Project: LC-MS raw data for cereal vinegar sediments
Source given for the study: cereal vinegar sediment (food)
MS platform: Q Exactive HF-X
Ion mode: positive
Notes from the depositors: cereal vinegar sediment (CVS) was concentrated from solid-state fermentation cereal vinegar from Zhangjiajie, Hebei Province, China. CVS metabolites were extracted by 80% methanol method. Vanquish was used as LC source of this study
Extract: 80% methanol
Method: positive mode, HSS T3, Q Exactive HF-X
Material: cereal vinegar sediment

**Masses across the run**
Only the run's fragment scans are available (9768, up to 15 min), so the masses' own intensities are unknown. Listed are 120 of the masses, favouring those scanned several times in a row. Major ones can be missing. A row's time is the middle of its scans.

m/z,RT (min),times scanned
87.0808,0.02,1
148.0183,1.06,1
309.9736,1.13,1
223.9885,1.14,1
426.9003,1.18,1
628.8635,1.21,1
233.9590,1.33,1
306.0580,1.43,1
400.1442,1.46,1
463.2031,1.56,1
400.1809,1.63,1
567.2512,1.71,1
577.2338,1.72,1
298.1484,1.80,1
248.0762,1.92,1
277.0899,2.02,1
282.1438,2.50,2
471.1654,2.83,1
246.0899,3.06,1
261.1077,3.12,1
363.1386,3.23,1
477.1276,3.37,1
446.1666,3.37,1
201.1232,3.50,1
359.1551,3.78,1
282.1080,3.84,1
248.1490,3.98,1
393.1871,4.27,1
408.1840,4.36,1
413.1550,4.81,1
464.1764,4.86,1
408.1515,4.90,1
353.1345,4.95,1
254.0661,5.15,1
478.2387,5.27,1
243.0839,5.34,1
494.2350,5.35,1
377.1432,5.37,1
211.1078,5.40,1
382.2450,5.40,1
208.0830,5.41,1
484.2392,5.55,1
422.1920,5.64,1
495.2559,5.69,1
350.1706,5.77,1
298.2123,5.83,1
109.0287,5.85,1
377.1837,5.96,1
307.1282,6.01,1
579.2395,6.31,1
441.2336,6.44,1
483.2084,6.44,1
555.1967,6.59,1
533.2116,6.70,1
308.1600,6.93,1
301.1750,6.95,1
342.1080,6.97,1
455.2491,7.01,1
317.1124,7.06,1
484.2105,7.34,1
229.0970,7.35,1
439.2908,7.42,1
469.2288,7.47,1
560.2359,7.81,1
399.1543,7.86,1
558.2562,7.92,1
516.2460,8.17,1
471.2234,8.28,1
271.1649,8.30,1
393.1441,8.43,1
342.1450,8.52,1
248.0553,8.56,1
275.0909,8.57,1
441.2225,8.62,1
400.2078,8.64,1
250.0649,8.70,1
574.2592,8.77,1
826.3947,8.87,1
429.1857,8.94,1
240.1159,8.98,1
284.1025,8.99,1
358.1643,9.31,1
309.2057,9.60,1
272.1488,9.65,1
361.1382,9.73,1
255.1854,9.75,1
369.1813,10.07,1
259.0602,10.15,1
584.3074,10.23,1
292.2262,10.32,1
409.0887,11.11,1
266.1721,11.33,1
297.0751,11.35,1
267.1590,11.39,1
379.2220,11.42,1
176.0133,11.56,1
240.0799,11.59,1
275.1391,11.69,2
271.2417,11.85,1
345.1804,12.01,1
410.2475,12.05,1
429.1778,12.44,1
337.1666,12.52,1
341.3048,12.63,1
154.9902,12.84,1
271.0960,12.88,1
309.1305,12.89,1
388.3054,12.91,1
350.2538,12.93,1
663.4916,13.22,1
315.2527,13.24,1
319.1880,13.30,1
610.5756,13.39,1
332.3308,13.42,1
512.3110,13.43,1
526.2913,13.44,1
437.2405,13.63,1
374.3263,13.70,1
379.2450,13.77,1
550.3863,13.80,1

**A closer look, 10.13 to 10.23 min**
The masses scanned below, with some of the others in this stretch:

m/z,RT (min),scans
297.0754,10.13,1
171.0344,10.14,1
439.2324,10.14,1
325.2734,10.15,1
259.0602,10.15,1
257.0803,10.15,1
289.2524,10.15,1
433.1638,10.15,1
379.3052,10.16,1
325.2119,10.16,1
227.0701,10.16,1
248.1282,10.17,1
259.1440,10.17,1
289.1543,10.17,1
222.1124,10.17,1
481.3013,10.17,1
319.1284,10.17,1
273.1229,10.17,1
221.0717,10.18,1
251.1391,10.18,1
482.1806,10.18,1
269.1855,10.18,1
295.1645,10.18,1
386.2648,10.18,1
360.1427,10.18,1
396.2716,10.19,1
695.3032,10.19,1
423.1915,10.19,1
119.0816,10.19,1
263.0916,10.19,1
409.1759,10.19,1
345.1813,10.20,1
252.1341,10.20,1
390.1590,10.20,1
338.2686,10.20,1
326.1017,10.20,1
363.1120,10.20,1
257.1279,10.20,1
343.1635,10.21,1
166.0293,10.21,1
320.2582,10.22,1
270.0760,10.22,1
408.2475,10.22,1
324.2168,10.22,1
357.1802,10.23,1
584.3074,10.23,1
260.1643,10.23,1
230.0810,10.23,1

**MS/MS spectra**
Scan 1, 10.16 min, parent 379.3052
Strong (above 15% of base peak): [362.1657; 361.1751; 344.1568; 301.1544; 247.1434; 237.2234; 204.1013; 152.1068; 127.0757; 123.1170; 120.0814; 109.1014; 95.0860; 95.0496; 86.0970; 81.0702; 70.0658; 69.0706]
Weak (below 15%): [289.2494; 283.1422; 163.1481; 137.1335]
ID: By mass alone: 137.1335 C10H17+, 127.0757 C7H11O2+, 123.1170 C9H15+, 120.0814 C8H10N+, 109.1014 C8H13+, 95.0860 C7H11+, 95.0496 C6H7O+, 86.0970 C5H12N+, 81.0702 C6H9+, 70.0658 C4H8N+, 69.0706 C5H9+. Commonly read as 120.0814 (phenylalanine immonium), 86.0970 (leucine or isoleucine immonium), 70.0658 (proline immonium), though other structures fit.

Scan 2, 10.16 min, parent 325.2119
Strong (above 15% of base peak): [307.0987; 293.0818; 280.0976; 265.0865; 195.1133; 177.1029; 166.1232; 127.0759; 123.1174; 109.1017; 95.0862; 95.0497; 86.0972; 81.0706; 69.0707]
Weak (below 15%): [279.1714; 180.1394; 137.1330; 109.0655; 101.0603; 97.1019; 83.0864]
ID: Ion formula probably C17H29N2O4+. Estimated probability 0.53.
Peaks:
69.0707 C5H9+
81.0706 C6H9+
83.0864 C6H11+
86.0972 C5H12N+
95.0497 C6H7O+
95.0862 C7H11+
97.1019 C7H13+
101.0603 C5H9O2+
109.0655 C7H9O+
109.1017 C8H13+
123.1174 C9H15+
127.0759 C7H11O2+
137.1330 C10H17+
166.1232 C10H16NO+
177.1029 C10H13N2O+
180.1394 C11H18NO+
195.1133 C10H15N2O2+
279.1714 C15H23N2O3+ loss of C2H6O

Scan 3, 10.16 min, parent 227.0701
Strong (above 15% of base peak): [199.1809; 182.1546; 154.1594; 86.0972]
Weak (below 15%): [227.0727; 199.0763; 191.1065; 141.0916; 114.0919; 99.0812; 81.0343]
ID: By mass alone: 86.0972 C5H12N+, 81.0343 C5H5O+. Commonly read as 86.0972 (leucine or isoleucine immonium), though other structures fit.

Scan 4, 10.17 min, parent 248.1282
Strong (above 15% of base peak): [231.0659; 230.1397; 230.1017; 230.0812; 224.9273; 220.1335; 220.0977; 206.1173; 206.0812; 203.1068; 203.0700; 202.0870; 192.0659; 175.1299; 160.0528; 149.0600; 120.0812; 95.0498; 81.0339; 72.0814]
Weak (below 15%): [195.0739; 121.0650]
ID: Ion formula probably C14H18NO3+. Estimated probability 0.84.
Peaks:
72.0814 C4H10N+
81.0339 C5H5O+
95.0498 C6H7O+
120.0812 C8H10N+
121.0650 C8H9O+
149.0600 C9H9O2+ loss of C5H9NO
160.0528 C10H8O2+•
192.0659 C10H10NO3+ loss of C4H8
202.0870 C12H12NO2+ loss of C2H6O
203.1068 C13H15O2+ loss of CH3NO
206.0812 C11H12NO3+ loss of C3H6
220.0977 C12H14NO3+ loss of C2H4
220.1335 C13H18NO2+ loss of CO

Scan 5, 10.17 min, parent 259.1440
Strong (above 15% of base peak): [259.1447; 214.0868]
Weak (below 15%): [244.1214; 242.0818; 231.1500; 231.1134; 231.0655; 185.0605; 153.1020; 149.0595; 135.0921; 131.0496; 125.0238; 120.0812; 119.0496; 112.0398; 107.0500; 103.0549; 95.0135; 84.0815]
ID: Ion formula probably C15H19N2O2+. Estimated probability 0.83.
Peaks:
84.0815 C5H10N+
95.0135 C5H3O2+
103.0549 C8H7+
107.0500 C7H7O+
112.0398 C5H6NO2+
119.0496 C8H7O+
120.0812 C8H10N+
131.0496 C9H7O+
135.0921 C8H11N2+
149.0595 C9H9O2+
153.1020 C8H13N2O+
185.0605 C12H9O2+ loss of C3H10N2
214.0868 C13H12NO2+ loss of C2H7N
231.1134 C13H15N2O2+ loss of C2H4
231.1500 C14H19N2O+ loss of CO
244.1214 C14H16N2O2+•
259.1447 C15H19N2O2+ precursor

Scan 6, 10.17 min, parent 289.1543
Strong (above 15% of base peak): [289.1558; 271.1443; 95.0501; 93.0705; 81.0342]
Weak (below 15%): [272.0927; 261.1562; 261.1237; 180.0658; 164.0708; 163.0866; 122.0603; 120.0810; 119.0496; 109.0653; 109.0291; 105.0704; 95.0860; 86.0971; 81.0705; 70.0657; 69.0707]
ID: Composition C16H21N2O3+; not identified further. Estimated probability 0.99.
Peaks:
69.0707 C5H9+
70.0657 C4H8N+
81.0342 C5H5O+
81.0705 C6H9+
86.0971 C5H12N+
93.0705 C7H9+
95.0501 C6H7O+
95.0860 C7H11+
105.0704 C8H9+
109.0291 C6H5O2+
109.0653 C7H9O+
119.0496 C8H7O+
120.0810 C8H10N+
122.0603 C7H8NO+
163.0866 C9H11N2O+
164.0708 C9H10NO2+
180.0658 C9H10NO3+
261.1237 C14H17N2O3+ loss of C2H4
271.1443 C16H19N2O2+ loss of H2O
289.1558 C16H21N2O3+ precursor

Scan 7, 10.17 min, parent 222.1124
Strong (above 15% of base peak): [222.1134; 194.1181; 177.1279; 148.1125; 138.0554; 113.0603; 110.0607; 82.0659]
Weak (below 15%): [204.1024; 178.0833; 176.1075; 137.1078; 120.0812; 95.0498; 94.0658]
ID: Composition C12H16NO3+; not identified further. Estimated probability 1.00.
Peaks:
82.0659 C5H8N+
94.0658 C6H8N+
95.0498 C6H7O+
110.0607 C6H8NO+
113.0603 C6H9O2+
120.0812 C8H10N+
138.0554 C7H8NO2+ loss of C5H8O
148.1125 C10H14N+ loss of C2H2O3
176.1075 C11H14NO+ loss of CH2O2
194.1181 C11H16NO2+ loss of CO
204.1024 C12H14NO2+ loss of H2O
222.1134 C12H16NO3+ precursor

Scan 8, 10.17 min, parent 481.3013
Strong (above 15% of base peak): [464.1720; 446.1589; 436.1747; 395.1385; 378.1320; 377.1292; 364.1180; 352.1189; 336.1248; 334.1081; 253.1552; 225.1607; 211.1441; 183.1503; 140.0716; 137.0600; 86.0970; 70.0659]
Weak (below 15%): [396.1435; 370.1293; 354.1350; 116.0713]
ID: By mass alone: 140.0716 C7H10NO2+, 116.0713 C5H10NO2+, 86.0970 C5H12N+, 70.0659 C4H8N+. Commonly read as 86.0970 (leucine or isoleucine immonium), 70.0659 (proline immonium), though other structures fit.

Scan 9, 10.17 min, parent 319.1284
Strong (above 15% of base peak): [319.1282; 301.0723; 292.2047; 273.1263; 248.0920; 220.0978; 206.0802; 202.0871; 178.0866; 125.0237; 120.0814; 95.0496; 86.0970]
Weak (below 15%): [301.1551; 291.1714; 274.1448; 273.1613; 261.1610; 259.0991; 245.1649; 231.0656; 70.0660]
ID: By mass alone: 125.0237 C6H5O3+, 120.0814 C8H10N+, 95.0496 C6H7O+, 86.0970 C5H12N+, 70.0660 C4H8N+. Commonly read as 120.0814 (phenylalanine immonium), 86.0970 (leucine or isoleucine immonium), though other structures fit.

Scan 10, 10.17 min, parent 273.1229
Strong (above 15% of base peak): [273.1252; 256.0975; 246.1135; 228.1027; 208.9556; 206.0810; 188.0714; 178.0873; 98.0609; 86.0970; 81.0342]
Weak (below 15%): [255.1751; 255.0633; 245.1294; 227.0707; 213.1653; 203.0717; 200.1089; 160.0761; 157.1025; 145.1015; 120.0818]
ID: Ion formula probably C15H17N2O3+. Estimated probability 0.84.
Peaks:
81.0342 C5H5O+
86.0970 C5H12N+
98.0609 C5H8NO+
120.0818 C8H10N+
145.1015 C11H13+
157.1025 C12H13+
160.0761 C10H10NO+
178.0873 C10H12NO2+ loss of C5H5NO
188.0714 C11H10NO2+ loss of C4H7NO
203.0717 C12H11O3+ loss of C3H6N2
227.0707 C14H11O3+ loss of CH6N2
228.1027 C14H14NO2+ loss of CH3NO
245.1294 C14H17N2O2+ loss of CO
246.1135 C14H16NO3+ loss of HCN
256.0975 C15H14NO3+ loss of NH3
273.1252 C15H17N2O3+ precursor

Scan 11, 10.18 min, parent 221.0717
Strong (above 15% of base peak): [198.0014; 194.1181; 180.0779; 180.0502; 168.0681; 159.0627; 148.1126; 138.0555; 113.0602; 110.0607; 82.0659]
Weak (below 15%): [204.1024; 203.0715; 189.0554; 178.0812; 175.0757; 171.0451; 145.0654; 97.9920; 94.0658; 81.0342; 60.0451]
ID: By mass alone: 82.0659 C5H8N+, 81.0342 C5H5O+, 60.0451 C2H6NO+.

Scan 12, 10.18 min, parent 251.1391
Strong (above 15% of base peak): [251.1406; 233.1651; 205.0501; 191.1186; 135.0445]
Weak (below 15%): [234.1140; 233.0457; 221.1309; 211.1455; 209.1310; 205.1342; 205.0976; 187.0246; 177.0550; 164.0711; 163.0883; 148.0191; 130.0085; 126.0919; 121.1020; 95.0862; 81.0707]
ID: Ion formula probably C13H19N2O3+. Estimated probability 0.81.
Peaks:
81.0707 C6H9+
95.0862 C7H11+
121.1020 C9H13+
126.0919 C7H12NO+
135.0445 C8H7O2+
163.0883 C9H11N2O+ loss of C4H8O2
164.0711 C9H10NO2+ loss of C4H9NO
177.0550 C10H9O3+ loss of C3H10N2
191.1186 C11H15N2O+ loss of C2H4O2
205.0976 C11H13N2O2+ loss of C2H6O
205.1342 C12H17N2O+ loss of CH2O2
234.1140 C13H16NO3+ loss of NH3
251.1406 C13H19N2O3+ precursor

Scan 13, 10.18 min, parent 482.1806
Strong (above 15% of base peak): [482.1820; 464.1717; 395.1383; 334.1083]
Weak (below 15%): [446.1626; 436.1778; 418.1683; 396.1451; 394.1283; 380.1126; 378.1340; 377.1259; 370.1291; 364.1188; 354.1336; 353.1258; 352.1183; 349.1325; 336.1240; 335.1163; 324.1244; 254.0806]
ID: Composition C26H28NO8+; not identified further. Estimated probability 0.92.
Peaks:
324.1244 C19H18NO4+
334.1083 C20H16NO4+
336.1240 C20H18NO4+
352.1183 C20H18NO5+
353.1258 C17H21O8+
364.1188 C21H18NO5+
370.1291 C20H20NO6+
377.1259 C19H21O8+
378.1340 C22H20NO5+
395.1383 C22H21NO6+•
396.1451 C22H22NO6+ loss of C4H6O2
436.1778 C25H26NO6+ loss of CH2O2
446.1626 C26H24NO6+ loss of 2 H2O
464.1717 C26H26NO7+ loss of H2O
482.1820 C26H28NO8+ precursor

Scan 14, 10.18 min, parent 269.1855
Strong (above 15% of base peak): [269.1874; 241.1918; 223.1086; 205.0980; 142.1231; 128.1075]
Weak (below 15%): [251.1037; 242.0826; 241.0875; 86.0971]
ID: Ion formula probably C14H25N2O3+. Estimated probability 0.84.
Peaks:
86.0971 C5H12N+
128.1075 C7H14NO+
142.1231 C8H16NO+
241.1918 C13H25N2O2+ loss of CO
269.1874 C14H25N2O3+ precursor

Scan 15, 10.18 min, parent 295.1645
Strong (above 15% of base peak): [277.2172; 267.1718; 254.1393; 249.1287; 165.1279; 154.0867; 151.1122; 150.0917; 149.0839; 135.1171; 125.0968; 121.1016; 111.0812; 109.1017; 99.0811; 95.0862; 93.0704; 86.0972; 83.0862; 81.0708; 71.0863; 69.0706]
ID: Ion formula probably C15H23N2O4+. Estimated probability 0.56.
Peaks:
69.0706 C5H9+
71.0863 C5H11+
81.0708 C6H9+
83.0862 C6H11+
86.0972 C5H12N+
93.0704 C7H9+
95.0862 C7H11+
99.0811 C6H11O+
109.1017 C8H13+
111.0812 C7H11O+
121.1016 C9H13+
125.0968 C8H13O+
135.1171 C10H15+
149.0839 C9H11NO+•
150.0917 C9H12NO+
151.1122 C10H15O+
154.0867 C8H12NO2+
165.1279 C11H17O+
254.1393 C13H20NO4+ loss of C2H3N
267.1718 C14H23N2O3+ loss of CO

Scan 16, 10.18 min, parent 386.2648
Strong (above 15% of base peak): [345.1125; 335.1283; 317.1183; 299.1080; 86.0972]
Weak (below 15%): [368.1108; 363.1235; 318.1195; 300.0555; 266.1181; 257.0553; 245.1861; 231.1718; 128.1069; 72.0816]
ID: Ion C19H36N3O5+, likely [M+H]+ of C19H35N3O5; structure open. Some main peaks are unassigned, so the spectrum may be mixed.

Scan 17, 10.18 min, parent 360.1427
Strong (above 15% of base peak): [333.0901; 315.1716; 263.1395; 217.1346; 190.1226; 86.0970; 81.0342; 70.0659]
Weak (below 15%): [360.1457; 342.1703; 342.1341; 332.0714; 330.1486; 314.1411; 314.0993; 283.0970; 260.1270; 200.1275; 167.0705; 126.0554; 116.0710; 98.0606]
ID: Losses from the precursor: H2O to 342.1341. By mass alone: 126.0554 C6H8NO2+, 116.0710 C5H10NO2+, 98.0606 C5H8NO+, 86.0970 C5H12N+, 81.0342 C5H5O+, 70.0659 C4H8N+. Commonly read as 86.0970 (leucine or isoleucine immonium), 70.0659 (proline immonium), though other structures fit.

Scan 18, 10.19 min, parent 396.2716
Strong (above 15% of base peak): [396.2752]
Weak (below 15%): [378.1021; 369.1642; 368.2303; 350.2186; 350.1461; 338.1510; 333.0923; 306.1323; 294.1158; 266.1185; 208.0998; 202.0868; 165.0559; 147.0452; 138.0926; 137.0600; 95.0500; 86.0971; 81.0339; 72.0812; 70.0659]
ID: By mass alone: 95.0500 C6H7O+, 86.0971 C5H12N+, 81.0339 C5H5O+, 72.0812 C4H10N+, 70.0659 C4H8N+. Commonly read as 86.0971 (leucine or isoleucine immonium), 70.0659 (proline immonium), though other structures fit.

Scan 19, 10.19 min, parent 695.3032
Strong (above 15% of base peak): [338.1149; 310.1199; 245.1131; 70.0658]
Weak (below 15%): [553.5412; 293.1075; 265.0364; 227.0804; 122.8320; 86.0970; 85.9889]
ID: By mass alone: 86.0970 C5H12N+, 70.0658 C4H8N+. Commonly read as 70.0658 (proline immonium), though other structures fit.

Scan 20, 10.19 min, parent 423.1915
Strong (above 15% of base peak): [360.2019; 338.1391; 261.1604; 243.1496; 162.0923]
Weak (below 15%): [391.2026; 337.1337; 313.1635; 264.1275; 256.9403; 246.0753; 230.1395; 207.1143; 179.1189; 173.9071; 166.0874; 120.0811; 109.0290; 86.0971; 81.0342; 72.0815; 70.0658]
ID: By mass alone: 166.0874 C9H12NO2+, 120.0811 C8H10N+, 109.0290 C6H5O2+, 86.0971 C5H12N+, 81.0342 C5H5O+, 72.0815 C4H10N+, 70.0658 C4H8N+. Formula candidates: C24H27N2O5+ 0.34.

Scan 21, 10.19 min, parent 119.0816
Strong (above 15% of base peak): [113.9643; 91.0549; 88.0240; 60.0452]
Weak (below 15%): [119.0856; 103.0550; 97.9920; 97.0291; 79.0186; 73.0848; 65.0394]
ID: Ion formula probably C4H11N2O2+. The call may need more than this one scan. Estimated probability 0.84.
Peaks:
60.0452 C2H6NO+ loss of C2H5NO

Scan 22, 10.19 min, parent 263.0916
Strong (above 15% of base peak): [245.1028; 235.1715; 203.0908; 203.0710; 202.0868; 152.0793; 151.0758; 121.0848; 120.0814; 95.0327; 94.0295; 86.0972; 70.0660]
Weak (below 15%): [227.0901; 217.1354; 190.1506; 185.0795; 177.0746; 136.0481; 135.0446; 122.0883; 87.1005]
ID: Losses from the precursor: C2H4O2 to 203.0710. By mass alone: 120.0814 C8H10N+, 94.0295 C5H4NO+, 86.0972 C5H12N+. Commonly read as 120.0814 (phenylalanine immonium), 86.0972 (leucine or isoleucine immonium), though other structures fit.

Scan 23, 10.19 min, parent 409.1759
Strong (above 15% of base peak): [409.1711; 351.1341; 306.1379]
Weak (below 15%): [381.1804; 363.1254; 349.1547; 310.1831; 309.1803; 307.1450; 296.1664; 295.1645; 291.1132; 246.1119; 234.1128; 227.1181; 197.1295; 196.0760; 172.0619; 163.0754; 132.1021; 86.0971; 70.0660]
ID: By mass alone: 132.1021 C6H14NO2+, 86.0971 C5H12N+.

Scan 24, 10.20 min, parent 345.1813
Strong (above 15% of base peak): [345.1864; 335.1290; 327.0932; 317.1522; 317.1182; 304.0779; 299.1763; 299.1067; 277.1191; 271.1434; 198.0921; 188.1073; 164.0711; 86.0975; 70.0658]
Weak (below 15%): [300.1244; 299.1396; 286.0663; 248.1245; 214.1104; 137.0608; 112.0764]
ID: Ion formula probably C19H25N2O4+. The call may need more than this one scan.

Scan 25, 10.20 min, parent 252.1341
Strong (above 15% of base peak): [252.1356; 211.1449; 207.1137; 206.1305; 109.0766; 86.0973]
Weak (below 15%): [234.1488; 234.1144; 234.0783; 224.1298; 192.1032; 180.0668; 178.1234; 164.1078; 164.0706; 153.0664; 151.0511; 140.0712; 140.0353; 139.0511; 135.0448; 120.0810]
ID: Ion C12H18N3O3+, likely [M+H]+ of C12H17N3O3; structure open. Estimated probability 0.84.
Peaks:
86.0973 C5H12N+
109.0766 C6H9N2+
120.0810 C8H10N+
135.0448 C8H7O2+
139.0511 C6H7N2O2+
140.0353 C6H6NO3+
140.0712 C7H10NO2+
151.0511 C7H7N2O2+
153.0664 C7H9N2O2+ loss of C5H9NO
164.0706 C9H10NO2+ loss of C3H8N2O
164.1078 C10H14NO+ loss of C2H4N2O2
178.1234 C11H16NO+ loss of CH2N2O2
180.0668 C9H10NO3+ loss of C3H8N2
192.1032 C11H14NO2+ loss of CH4N2O
206.1305 C11H16N3O+ loss of CH2O2
207.1137 C11H15N2O2+ loss of CH3NO
252.1356 C12H18N3O3+ precursor

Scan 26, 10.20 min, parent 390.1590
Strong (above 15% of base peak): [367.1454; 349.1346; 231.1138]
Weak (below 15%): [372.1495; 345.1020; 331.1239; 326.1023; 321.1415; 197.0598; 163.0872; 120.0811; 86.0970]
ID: By mass alone: 120.0811 C8H10N+, 86.0970 C5H12N+.

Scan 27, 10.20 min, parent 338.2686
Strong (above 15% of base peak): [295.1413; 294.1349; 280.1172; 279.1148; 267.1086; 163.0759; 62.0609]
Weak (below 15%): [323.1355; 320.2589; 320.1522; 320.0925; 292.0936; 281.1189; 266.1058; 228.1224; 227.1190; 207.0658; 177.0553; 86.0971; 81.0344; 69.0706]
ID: Ion formula probably C20H36NO3+.

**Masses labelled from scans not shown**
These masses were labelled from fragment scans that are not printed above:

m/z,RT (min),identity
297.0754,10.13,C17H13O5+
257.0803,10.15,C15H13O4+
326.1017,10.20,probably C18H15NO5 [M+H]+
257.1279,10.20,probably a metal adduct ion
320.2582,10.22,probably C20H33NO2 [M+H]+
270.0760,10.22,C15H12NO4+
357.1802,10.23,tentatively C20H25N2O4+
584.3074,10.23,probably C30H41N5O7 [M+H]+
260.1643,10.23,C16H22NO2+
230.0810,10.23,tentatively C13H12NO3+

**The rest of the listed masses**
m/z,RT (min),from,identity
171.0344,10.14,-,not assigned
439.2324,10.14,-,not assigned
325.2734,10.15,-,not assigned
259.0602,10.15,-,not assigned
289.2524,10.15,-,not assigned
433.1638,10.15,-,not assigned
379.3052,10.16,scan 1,not assigned
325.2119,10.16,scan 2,tentatively C17H29N2O4+
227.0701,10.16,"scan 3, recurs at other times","not assigned (perhaps background, or a peak's tail)"
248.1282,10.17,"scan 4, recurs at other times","tentatively C14H18NO3+ (perhaps background, or a peak's tail)"
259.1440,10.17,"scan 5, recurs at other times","tentatively C15H19N2O2+ (perhaps background, or a peak's tail)"
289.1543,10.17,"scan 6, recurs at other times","C16H21N2O3+ (perhaps background, or a peak's tail)"
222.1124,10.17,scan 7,C12H16NO3+
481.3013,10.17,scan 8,not assigned
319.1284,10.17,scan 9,not assigned
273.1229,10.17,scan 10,tentatively C15H17N2O3+
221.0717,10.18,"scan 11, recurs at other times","not assigned (perhaps background, or a peak's tail)"
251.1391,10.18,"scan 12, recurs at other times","tentatively C13H19N2O3+ (perhaps background, or a peak's tail)"
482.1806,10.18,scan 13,C26H28NO8+
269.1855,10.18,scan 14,tentatively C14H25N2O3+
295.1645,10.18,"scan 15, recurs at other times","tentatively C15H23N2O4+ (perhaps background, or a peak's tail)"
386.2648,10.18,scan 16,probably C19H35N3O5 [M+H]+ (the spectrum may be mixed)
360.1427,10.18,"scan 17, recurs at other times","not assigned (perhaps background, or a peak's tail)"
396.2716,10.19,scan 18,not assigned
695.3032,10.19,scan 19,not assigned
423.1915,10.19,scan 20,not assigned
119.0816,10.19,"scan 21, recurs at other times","tentatively C4H11N2O2+ (perhaps background, or a peak's tail)"
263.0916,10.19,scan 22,not assigned
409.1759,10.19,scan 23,not assigned
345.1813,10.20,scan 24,tentatively C19H25N2O4+
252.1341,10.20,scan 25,probably C12H17N3O3 [M+H]+
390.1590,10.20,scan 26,not assigned
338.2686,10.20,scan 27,tentatively C20H36NO3+
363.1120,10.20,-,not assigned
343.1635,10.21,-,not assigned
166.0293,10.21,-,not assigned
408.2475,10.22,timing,probably [M+Na]+ of the molecule that gives 386.2648 (C19H35N3O5)
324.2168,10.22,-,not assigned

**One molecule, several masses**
- At 10.18 min, 2 masses probably come from one molecule, C19H35N3O5: 386.2648 [M+H]+ and 408.2475 [M+Na]+.